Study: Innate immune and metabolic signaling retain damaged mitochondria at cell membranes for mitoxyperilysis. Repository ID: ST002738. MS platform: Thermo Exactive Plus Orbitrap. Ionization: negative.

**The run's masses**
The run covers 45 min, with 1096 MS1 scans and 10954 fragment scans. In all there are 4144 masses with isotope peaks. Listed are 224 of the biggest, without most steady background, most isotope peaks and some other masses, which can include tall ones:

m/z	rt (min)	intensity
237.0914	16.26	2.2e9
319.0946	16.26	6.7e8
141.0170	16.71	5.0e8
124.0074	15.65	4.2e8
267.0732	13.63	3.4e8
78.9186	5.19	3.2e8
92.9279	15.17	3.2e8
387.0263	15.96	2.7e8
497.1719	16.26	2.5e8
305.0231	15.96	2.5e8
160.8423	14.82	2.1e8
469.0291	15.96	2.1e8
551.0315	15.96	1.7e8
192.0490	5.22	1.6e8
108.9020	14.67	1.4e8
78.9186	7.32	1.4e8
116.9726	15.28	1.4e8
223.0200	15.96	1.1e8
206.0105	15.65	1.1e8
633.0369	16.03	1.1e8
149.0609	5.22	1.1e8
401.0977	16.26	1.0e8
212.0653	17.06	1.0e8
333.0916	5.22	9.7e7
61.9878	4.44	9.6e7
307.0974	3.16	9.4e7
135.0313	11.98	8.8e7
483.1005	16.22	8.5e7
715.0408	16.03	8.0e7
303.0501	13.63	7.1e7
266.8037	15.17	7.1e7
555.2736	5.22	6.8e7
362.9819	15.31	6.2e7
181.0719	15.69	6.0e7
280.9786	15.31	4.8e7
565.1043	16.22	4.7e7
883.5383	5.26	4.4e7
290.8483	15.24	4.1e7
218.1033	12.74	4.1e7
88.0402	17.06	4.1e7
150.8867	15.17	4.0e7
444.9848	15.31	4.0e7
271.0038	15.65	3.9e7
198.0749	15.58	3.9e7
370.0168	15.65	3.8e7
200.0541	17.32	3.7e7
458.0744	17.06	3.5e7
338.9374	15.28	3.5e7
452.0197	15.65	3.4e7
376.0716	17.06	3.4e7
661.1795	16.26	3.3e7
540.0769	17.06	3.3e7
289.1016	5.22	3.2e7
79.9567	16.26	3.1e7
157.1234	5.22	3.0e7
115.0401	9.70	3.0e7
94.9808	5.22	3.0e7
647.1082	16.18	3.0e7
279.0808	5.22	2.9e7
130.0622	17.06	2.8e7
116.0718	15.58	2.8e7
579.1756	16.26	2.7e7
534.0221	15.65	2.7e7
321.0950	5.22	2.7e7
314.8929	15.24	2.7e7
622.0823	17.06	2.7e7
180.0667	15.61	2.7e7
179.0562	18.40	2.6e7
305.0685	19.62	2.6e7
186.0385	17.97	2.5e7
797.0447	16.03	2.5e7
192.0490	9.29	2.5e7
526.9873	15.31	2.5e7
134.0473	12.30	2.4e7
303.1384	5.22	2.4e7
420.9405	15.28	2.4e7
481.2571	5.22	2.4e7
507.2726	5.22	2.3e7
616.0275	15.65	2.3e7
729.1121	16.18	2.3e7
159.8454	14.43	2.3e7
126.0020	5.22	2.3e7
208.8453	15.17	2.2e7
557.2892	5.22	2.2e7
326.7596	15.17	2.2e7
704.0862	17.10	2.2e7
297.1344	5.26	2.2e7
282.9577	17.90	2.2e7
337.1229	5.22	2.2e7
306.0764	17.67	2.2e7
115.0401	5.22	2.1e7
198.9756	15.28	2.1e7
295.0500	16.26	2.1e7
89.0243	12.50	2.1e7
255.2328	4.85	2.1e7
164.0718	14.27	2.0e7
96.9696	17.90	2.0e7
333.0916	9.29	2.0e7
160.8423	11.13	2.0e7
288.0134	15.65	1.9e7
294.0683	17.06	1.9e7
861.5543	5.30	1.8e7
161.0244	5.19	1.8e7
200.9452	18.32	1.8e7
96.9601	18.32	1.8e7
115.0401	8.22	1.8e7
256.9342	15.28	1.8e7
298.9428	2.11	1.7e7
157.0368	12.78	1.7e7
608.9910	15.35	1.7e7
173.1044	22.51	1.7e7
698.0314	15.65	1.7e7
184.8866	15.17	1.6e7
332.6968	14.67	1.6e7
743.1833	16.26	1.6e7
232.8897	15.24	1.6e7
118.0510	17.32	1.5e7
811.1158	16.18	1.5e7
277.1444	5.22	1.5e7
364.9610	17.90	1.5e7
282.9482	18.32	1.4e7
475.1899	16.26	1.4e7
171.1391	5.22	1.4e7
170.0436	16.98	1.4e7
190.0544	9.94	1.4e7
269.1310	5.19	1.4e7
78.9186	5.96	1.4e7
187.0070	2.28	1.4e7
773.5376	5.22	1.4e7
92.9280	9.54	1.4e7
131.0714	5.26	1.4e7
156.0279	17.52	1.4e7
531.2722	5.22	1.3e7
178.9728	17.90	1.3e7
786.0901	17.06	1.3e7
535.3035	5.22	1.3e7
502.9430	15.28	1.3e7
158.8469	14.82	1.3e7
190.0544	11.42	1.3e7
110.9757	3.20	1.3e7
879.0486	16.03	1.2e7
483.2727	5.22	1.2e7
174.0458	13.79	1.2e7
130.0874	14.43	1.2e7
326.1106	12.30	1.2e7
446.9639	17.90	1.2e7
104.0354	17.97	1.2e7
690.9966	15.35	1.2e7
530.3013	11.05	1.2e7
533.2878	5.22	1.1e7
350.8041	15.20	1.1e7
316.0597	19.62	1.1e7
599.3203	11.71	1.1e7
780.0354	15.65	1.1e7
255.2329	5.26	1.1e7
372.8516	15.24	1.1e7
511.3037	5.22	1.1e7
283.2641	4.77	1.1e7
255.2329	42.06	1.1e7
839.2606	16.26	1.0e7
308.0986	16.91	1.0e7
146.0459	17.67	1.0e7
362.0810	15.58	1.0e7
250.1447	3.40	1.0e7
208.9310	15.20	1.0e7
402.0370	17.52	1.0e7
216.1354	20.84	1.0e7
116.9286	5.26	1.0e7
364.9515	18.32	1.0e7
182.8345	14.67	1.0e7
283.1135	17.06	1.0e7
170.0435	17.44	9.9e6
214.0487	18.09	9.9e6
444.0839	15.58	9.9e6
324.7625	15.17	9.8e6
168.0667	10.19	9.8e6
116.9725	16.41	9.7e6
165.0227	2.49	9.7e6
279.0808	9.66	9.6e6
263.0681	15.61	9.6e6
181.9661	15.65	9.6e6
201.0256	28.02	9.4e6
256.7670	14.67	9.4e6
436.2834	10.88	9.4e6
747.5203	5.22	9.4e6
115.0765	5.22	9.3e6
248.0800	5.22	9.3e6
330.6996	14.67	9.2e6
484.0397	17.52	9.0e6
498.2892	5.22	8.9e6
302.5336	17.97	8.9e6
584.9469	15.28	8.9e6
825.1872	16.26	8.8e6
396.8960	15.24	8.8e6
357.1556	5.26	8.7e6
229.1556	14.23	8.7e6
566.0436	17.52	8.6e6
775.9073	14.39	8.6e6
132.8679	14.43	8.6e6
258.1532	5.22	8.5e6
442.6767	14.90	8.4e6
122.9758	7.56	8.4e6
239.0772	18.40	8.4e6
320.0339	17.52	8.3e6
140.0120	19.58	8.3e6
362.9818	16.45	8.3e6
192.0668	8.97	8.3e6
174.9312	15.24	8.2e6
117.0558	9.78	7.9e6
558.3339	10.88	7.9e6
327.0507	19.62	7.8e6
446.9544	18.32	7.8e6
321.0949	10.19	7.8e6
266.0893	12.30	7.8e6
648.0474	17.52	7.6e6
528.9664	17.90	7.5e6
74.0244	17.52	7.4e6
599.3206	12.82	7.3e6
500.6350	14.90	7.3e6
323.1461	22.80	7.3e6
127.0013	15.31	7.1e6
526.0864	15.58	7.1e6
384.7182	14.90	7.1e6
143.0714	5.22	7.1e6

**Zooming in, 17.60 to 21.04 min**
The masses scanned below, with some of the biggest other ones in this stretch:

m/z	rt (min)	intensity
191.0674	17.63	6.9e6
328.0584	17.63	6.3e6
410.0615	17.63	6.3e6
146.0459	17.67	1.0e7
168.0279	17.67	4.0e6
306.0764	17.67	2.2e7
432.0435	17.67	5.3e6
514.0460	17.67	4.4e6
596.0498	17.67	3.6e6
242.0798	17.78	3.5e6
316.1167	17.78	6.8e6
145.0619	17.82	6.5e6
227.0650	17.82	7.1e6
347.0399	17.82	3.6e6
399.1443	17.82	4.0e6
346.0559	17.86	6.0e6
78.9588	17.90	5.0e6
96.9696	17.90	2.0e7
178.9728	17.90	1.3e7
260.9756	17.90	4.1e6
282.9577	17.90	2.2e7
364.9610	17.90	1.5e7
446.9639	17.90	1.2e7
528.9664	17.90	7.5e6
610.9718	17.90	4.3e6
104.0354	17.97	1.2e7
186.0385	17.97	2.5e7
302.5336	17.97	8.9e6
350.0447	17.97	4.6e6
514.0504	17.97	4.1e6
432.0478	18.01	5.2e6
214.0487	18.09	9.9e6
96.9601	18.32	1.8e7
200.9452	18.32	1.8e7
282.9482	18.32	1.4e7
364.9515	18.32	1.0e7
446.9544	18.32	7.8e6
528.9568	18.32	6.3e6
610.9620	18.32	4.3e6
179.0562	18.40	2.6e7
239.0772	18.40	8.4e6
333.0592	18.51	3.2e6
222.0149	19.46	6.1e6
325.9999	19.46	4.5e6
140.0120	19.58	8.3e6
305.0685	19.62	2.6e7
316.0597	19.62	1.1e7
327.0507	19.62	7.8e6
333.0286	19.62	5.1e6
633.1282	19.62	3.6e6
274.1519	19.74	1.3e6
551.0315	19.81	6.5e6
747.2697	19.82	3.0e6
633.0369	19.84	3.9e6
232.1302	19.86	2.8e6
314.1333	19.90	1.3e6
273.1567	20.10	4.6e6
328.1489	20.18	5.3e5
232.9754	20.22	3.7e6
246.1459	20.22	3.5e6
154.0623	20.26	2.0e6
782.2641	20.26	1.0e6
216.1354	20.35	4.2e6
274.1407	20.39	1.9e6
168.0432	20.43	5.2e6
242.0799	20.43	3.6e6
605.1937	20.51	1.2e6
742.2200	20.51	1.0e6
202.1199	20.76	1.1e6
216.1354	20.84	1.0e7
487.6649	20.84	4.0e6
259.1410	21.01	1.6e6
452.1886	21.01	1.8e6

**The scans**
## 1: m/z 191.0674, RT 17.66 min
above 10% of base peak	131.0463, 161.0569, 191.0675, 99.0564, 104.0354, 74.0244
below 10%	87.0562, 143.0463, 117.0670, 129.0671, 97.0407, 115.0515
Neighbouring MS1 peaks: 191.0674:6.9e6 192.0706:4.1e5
The ion is C6H11N2O5-. Likely class: Carboxylic acids and derivatives.

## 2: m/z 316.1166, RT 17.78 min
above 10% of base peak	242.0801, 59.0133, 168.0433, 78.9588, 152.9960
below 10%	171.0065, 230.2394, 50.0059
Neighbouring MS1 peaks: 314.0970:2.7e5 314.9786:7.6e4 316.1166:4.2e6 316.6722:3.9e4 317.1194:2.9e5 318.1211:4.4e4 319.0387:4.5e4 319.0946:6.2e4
[M+CH3COO]- of C8H20NO6P: Glycero-3-phosphocholine, C[N+](C)(C)CCOP(=O)([O-])OCC(O)CO. Likely class: Glycerophospholipids.
Candidates for C8H20NO6P [M+CH3COO]-, with the chance of each: Glycero-3-phosphocholine, C[N+](C)(C)CCOP(=O)([O-])OCC(O)CO 0.99; none of these 0.01

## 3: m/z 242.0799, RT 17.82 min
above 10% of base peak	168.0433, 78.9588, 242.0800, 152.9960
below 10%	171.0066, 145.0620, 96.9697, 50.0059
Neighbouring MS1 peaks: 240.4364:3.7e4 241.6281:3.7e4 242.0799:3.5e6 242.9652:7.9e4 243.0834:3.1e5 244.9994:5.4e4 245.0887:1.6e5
Comes out with scan 2, whose fragments include this mass, so it may be a piece formed before the scan. Going by this scan only: The ion is C7H17NO6P-.

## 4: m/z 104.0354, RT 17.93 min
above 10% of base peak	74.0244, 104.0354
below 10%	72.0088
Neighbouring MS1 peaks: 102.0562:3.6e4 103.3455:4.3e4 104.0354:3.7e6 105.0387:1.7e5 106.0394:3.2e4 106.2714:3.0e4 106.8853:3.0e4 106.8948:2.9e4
[M-H]- of C3H7NO3: SERINE, NC(CO)C(=O)O. Likely class: Carboxylic acids and derivatives.
Candidates for C3H7NO3 [M-H]-, with the chance of each: SERINE, NC(CO)C(=O)O 0.91; none of these 0.09

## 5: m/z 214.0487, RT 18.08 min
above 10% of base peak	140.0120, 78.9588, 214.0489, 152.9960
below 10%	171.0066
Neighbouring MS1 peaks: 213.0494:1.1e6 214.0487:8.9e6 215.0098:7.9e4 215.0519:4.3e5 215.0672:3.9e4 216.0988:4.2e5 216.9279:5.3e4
The ion is C5H13NO6P-. Likely class: Glycerophospholipids.

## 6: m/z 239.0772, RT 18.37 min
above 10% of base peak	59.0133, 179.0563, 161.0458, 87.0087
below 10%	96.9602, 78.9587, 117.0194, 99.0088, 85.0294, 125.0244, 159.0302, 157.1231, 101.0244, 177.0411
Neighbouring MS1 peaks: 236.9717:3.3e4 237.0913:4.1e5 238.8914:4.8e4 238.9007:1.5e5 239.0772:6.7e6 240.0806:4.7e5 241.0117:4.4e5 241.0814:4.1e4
Fragments: 179.0563 C6H11O6-, 161.0458 C6H9O5-, 87.0087 C3H3O3-, 59.0133 C2H3O2-. The ion is C8H15O8-. Likely class: Organooxygen compounds.

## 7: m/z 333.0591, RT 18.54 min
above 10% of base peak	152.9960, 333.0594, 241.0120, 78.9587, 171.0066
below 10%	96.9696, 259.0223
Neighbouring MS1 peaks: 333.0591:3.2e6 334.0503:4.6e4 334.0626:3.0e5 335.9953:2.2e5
Peaks explained: 241.0120 C6H10O8P-, 171.0066 C3H8O6P-, 152.9960 C3H6O5P-, 96.9696 H2O4P-, 78.9587 O3P-. Likely formula C9H19O11P ([M-H]-, ion C9H18O11P-).
Candidates for C9H19O11P [M-H]-, with the chance of each: Glycerylphosphoinositol, O=P(O)(OCC(O)CO)OC1C(O)C(O)C(O)C(O)C1O 0.49; O=P(O)(OCC(O)CO)OC1OC(CO)C(O)C(O)C1O 0.07; O=P(O)(OC(CO)CO)OC1C(O)C(O)C(O)C(O)C1O (in silico) 0.03; none of these 0.41

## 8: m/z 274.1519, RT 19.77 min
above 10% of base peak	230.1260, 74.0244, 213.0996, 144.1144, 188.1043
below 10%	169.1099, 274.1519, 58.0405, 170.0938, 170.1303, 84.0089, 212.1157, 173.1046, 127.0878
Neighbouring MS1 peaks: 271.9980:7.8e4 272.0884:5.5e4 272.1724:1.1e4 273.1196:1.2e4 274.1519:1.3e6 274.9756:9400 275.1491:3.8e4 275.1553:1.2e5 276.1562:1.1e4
Fragment formulas: 230.1260 C8H16N5O3-, 74.0244 C2H4NO2-. Likely formula C10H21N5O4 ([M-H]-, ion C10H20N5O4-). Likely class: Carboxylic acids and derivatives.
Candidates for C10H21N5O4 [M-H]-, with the chance of each: Arginylthreonine, CC(O)C(NC(=O)C(N)CCCNC(=N)N)C(=O)O 0.28; none of these 0.72

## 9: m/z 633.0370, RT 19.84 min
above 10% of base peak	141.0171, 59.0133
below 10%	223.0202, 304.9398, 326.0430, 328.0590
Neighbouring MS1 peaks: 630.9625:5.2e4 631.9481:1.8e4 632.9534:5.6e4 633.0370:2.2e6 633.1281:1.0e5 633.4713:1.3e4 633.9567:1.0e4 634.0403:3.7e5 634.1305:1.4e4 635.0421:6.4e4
Likely salt cluster ion: C16H24O16Na7-.

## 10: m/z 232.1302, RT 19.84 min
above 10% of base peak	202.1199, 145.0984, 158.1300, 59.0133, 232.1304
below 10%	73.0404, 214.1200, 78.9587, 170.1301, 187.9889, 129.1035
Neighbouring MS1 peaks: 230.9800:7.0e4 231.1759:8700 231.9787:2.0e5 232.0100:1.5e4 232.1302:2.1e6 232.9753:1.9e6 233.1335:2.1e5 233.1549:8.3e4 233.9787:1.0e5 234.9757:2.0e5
Peaks explained: 202.1199 C8H16N3O3-, 158.1300 C7H16N3O-, 145.0984 C6H13N2O2-. The ion is C9H18N3O4-. Likely class: Carboxylic acids and derivatives.

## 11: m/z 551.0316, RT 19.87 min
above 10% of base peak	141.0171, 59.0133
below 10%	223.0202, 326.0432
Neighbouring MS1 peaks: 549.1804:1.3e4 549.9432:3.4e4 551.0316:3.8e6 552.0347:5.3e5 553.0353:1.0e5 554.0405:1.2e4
Likely salt cluster ion: C14H21O14Na6-.

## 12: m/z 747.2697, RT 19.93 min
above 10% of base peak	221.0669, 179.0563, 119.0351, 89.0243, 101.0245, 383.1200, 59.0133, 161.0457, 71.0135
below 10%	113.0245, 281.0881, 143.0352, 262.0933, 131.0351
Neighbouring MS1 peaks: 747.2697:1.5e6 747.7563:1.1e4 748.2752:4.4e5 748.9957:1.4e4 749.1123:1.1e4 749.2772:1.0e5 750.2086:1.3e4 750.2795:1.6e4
Ion formula probably C28H47N2O21-.
Candidates for C28H48N2O21 [M-H]-, with the chance of each: Glycan Man2a, CC(=O)NC1C(O)OC(CO)C(OC2OC(CO)C(OC3OC(COC4OC(CO)C(O)C(O)C4O)C(O)C(O)C3O)C(O)C2NC(C)=O)C1O 0.13; CC(=O)NC1C(O)OC(COC2OC(CO)C(OC3OC(COC4OC(CO)C(O)C(O)C4O)C(O)C(O)C3O)C(O)C2NC(C)=O)C(O)C1O (in silico) 0.06; CC(=O)NC1C(O)OC(CO)C(OC2OC(CO)C(OC3OC(CO)C(OC4OC(CO)C(O)C(O)C4O)C(O)C3O)C(O)C2NC(C)=O)C1O 0.05; none of these 0.76

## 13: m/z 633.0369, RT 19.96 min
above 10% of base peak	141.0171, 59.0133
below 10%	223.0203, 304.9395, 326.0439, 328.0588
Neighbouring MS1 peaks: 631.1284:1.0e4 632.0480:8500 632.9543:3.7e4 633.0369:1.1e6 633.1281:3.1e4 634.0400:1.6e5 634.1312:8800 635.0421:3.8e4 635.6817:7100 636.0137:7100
Likely salt cluster ion: C16H24O16Na7-.

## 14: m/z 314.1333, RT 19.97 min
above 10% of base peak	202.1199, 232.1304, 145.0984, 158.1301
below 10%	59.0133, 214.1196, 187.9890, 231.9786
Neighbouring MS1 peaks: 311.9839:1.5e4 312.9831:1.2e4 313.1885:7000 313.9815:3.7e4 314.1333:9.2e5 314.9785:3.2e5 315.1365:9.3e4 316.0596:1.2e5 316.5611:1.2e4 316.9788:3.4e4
Likely formula C10H21N3O4 ([M-H+HCOONa]-, ion C11H21N3NaO6-). Another ion of the same compound would help confirm this.

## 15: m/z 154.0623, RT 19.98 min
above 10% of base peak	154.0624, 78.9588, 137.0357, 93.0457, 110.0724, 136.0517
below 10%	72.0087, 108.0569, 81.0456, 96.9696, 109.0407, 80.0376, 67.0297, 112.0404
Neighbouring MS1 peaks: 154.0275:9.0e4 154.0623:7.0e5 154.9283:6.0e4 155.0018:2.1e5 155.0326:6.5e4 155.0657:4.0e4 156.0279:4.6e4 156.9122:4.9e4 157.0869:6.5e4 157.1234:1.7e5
The ion is C6H8N3O2-. Likely class: Carboxylic acids and derivatives.

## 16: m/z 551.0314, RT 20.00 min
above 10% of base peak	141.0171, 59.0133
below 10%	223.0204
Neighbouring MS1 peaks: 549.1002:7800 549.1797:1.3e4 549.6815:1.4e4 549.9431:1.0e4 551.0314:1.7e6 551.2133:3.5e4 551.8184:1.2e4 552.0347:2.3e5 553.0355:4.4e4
Likely salt cluster ion: C14H21O14Na6-.

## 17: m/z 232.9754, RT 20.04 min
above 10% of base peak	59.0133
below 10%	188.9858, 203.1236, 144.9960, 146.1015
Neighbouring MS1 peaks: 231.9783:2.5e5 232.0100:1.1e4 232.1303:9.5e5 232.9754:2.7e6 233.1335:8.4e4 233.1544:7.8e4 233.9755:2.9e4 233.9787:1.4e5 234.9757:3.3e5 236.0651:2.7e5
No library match. Formula candidates: C7H5O7S-, score 0.52. Top candidate: [M-H]- of C7H6O7S. Small ions: 59.0133 C2H3O2-.

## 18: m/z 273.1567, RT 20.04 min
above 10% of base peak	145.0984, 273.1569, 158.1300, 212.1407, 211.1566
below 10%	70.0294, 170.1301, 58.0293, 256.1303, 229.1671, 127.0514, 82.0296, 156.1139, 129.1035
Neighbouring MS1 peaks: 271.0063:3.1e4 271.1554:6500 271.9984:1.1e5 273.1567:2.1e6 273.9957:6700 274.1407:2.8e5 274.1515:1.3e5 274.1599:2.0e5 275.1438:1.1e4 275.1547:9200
Assigned product ions: 212.1407 C10H18N3O2-, 211.1566 C10H19N4O-, 158.1300 C7H16N3O-, 145.0984 C6H13N2O2-. The ion is C11H21N4O4-. Likely class: Carboxylic acids and derivatives.

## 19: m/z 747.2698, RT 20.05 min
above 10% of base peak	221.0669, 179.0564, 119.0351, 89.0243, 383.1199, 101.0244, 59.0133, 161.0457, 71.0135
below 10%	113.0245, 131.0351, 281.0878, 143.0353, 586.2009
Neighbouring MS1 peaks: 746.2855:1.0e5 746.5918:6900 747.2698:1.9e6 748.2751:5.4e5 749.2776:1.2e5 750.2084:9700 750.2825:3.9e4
Fragments: 221.0669 C8H13O7-, 179.0564 C6H11O6-, 119.0351 C4H7O4-. Ion formula probably C28H47N2O21-.
Candidates for C28H48N2O21 [M-H]-, with the chance of each: Glycan Man2a, CC(=O)NC1C(O)OC(CO)C(OC2OC(CO)C(OC3OC(COC4OC(CO)C(O)C(O)C4O)C(O)C(O)C3O)C(O)C2NC(C)=O)C1O 0.13; CC(=O)NC1C(O)OC(COC2OC(CO)C(OC3OC(COC4OC(CO)C(O)C(O)C4O)C(O)C(O)C3O)C(O)C2NC(C)=O)C(O)C1O (in silico) 0.06; CC(=O)NC1C(O)OC(CO)C(OC2OC(CO)C(OC3OC(CO)C(OC4OC(CO)C(O)C(O)C4O)C(O)C3O)C(O)C2NC(C)=O)C1O 0.05; none of these 0.76

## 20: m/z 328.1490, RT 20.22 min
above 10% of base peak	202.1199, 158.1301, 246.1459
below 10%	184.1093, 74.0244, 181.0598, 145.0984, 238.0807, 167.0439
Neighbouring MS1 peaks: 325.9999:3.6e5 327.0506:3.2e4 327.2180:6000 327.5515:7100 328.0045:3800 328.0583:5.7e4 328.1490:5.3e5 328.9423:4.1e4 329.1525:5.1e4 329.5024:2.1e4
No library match. No formula scored well. Small ions: 158.1301 C7H16N3O-, 74.0244 C2H4NO2-.

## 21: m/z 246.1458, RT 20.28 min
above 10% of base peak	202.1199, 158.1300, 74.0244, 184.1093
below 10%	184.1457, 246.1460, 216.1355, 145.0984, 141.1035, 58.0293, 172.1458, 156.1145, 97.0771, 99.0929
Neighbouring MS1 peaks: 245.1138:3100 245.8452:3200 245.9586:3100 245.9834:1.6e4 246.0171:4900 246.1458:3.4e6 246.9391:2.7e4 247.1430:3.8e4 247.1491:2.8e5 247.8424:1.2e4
The ion is C10H20N3O4-. Likely class: Carboxylic acids and derivatives.

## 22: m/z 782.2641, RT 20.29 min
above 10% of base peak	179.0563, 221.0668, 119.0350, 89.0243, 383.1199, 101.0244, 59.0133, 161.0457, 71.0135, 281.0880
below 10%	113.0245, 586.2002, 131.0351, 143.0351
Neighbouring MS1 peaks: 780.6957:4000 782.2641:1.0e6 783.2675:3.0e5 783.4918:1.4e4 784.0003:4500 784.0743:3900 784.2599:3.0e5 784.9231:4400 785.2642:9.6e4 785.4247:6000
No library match. No formula scored well. Small ions: 161.0457 C6H9O5-, 119.0350 C4H7O4-, 101.0244 C4H5O3-, 89.0243 C3H5O3-, 59.0133 C2H3O2-. Often a marker: 89.0243 (lactate); isomers are possible.

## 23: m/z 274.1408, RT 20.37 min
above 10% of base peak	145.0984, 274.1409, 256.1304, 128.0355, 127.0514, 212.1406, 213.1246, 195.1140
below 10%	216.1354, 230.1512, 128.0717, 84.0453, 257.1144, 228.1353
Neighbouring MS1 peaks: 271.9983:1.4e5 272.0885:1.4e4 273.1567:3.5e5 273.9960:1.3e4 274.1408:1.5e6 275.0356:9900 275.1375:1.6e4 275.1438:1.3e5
The ion is C11H20N3O5-. Likely class: Carboxylic acids and derivatives.

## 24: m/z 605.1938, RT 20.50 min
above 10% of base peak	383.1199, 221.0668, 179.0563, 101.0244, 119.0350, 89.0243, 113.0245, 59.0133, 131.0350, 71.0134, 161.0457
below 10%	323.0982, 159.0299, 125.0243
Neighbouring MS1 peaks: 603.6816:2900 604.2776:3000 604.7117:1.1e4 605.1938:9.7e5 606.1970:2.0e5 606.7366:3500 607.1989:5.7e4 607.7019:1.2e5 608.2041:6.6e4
The ion is C22H37O19-.

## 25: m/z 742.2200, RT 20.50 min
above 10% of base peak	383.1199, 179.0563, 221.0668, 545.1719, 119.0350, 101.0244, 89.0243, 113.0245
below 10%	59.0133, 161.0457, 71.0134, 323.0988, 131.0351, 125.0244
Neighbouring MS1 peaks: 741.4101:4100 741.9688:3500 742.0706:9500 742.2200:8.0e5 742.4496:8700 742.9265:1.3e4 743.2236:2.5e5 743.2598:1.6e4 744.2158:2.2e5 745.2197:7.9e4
Peaks explained: 545.1719 C20H33O17-, 221.0668 C8H13O7-, 179.0563 C6H11O6-, 119.0350 C4H7O4-. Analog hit: Gal.beta.1-4GlcNAc | CC(=O)NC1C(O)OC(CO)C(OC2OC(CO)C(O)C(O)C2O)C1O | [M+Cl]- | delta +324.1056 | +C12H20O10. That gives C26H45NO21 ([M+Cl]-). Probably two hexoses added; the site is not known. The link is tentative.

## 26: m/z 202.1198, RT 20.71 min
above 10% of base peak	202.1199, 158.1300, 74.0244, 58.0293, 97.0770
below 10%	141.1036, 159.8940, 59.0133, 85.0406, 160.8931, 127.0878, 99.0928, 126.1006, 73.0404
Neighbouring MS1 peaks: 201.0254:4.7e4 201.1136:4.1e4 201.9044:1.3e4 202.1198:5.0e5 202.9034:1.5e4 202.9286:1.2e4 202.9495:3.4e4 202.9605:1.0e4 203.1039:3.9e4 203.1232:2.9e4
Likely formula C8H17N3O3 ([M-H]-, ion C8H16N3O3-). Likely class: Carboxylic acids and derivatives.
Candidates for C8H17N3O3 [M-H]-, with the chance of each: lysylglycine, NCCCCC(N)C(=O)NCC(=O)O 0.43; none of these 0.57

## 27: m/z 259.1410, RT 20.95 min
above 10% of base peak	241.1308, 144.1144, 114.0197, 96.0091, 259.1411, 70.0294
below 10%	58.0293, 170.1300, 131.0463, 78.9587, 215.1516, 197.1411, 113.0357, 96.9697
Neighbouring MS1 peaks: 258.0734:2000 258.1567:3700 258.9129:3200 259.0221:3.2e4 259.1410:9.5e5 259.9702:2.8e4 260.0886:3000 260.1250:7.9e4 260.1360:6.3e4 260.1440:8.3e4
Assigned ions: 241.1308 C10H17N4O3-, 144.1144 C6H14N3O-, 114.0197 C4H4NO3-. The ion is C10H19N4O4-. Likely class: Carboxylic acids and derivatives.

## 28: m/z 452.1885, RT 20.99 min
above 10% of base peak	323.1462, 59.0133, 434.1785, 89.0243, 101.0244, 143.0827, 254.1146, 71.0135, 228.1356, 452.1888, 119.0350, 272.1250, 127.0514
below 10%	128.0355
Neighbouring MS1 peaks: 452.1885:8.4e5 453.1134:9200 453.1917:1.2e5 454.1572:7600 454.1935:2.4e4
Likely formula C17H31N3O11 ([M-H]-, ion C17H30N3O11-).

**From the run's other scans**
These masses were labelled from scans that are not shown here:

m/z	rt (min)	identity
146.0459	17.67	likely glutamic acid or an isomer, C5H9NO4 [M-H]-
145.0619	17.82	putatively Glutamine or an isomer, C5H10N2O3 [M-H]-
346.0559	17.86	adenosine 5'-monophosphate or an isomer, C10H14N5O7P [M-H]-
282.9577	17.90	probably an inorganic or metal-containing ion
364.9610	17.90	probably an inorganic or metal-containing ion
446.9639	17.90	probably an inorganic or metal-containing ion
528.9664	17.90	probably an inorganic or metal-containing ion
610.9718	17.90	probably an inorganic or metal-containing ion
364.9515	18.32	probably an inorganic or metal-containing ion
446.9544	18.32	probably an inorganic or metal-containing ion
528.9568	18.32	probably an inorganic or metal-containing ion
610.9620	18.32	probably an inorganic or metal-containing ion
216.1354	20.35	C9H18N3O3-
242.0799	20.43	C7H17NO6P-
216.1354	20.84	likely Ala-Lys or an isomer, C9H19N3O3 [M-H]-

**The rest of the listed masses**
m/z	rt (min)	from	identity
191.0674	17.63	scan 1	C6H11N2O5-
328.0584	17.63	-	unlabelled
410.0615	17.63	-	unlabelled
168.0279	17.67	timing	probably [M+Na-2H]- of the molecule that gives 146.0459 (likely glutamic acid or an isomer)
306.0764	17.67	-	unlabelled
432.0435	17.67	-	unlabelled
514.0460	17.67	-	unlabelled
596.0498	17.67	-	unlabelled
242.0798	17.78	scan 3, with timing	C7H17NO6P-, probably an in-source fragment of the molecule that gives 316.1167 (Glycero-3-phosphocholine)
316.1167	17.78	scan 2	Glycero-3-phosphocholine, C8H20NO6P [M+CH3COO]-
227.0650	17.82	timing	probably [M-H+CH3COONa]- of the molecule that gives 145.0619 (putatively Glutamine or an isomer)
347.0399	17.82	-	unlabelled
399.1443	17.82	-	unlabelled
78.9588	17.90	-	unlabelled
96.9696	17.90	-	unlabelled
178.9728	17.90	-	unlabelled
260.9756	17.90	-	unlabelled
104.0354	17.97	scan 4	SERINE, C3H7NO3 [M-H]-
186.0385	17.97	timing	probably [M-H+CH3COONa]- of the molecule that gives 104.0354 (SERINE)
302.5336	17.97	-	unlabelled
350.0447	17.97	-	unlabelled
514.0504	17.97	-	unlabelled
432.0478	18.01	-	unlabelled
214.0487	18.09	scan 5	C5H13NO6P-
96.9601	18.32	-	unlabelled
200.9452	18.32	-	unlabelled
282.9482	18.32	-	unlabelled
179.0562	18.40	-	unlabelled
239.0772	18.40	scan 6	C8H15O8-
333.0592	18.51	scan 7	probably C9H19O11P [M-H]-
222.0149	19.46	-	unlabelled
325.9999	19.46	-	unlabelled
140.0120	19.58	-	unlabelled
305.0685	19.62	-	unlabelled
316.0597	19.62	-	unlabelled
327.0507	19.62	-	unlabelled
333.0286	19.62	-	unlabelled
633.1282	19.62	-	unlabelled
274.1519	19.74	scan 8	probably C10H21N5O4 [M-H]-
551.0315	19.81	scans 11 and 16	probably a salt cluster ion
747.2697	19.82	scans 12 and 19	tentatively C28H47N2O21-
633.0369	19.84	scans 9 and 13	probably a salt cluster ion
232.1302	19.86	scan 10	C9H18N3O4-
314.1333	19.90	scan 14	probably C10H21N3O4 [M-H+HCOONa]-
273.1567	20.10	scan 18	C11H21N4O4-
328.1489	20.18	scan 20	unlabelled
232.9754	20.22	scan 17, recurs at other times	unlabelled (perhaps background, or a peak's tail)
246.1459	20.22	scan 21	C10H20N3O4-
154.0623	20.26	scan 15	C6H8N3O2-
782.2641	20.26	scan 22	unlabelled
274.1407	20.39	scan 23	C11H20N3O5-
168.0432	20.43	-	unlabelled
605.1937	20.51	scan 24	C22H37O19-
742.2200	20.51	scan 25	probably C26H45NO21 [M+Cl]-
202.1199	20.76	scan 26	probably C8H17N3O3 [M-H]-
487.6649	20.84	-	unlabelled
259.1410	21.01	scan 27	C10H19N4O4-
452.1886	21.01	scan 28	probably C17H31N3O11 [M-H]-

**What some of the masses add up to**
- At 17.67 min, 2 masses probably come from one molecule, likely glutamic acid or an isomer (C5H9NO4): 146.0459 [M-H]- and 168.0279 [M+Na-2H]-.
- At 17.78 min, 2 masses probably come from one molecule, Glycero-3-phosphocholine (C8H20NO6P): 316.1167 [M+CH3COO]- and 242.0798 fragment.
- At 17.82 min, 2 masses probably come from one molecule, putatively Glutamine or an isomer (C5H10N2O3): 145.0619 [M-H]- and 227.0650 [M-H+CH3COONa]-.
- At 17.97 min, 2 masses probably come from one molecule, SERINE (C3H7NO3): 104.0354 [M-H]- and 186.0385 [M-H+CH3COONa]-.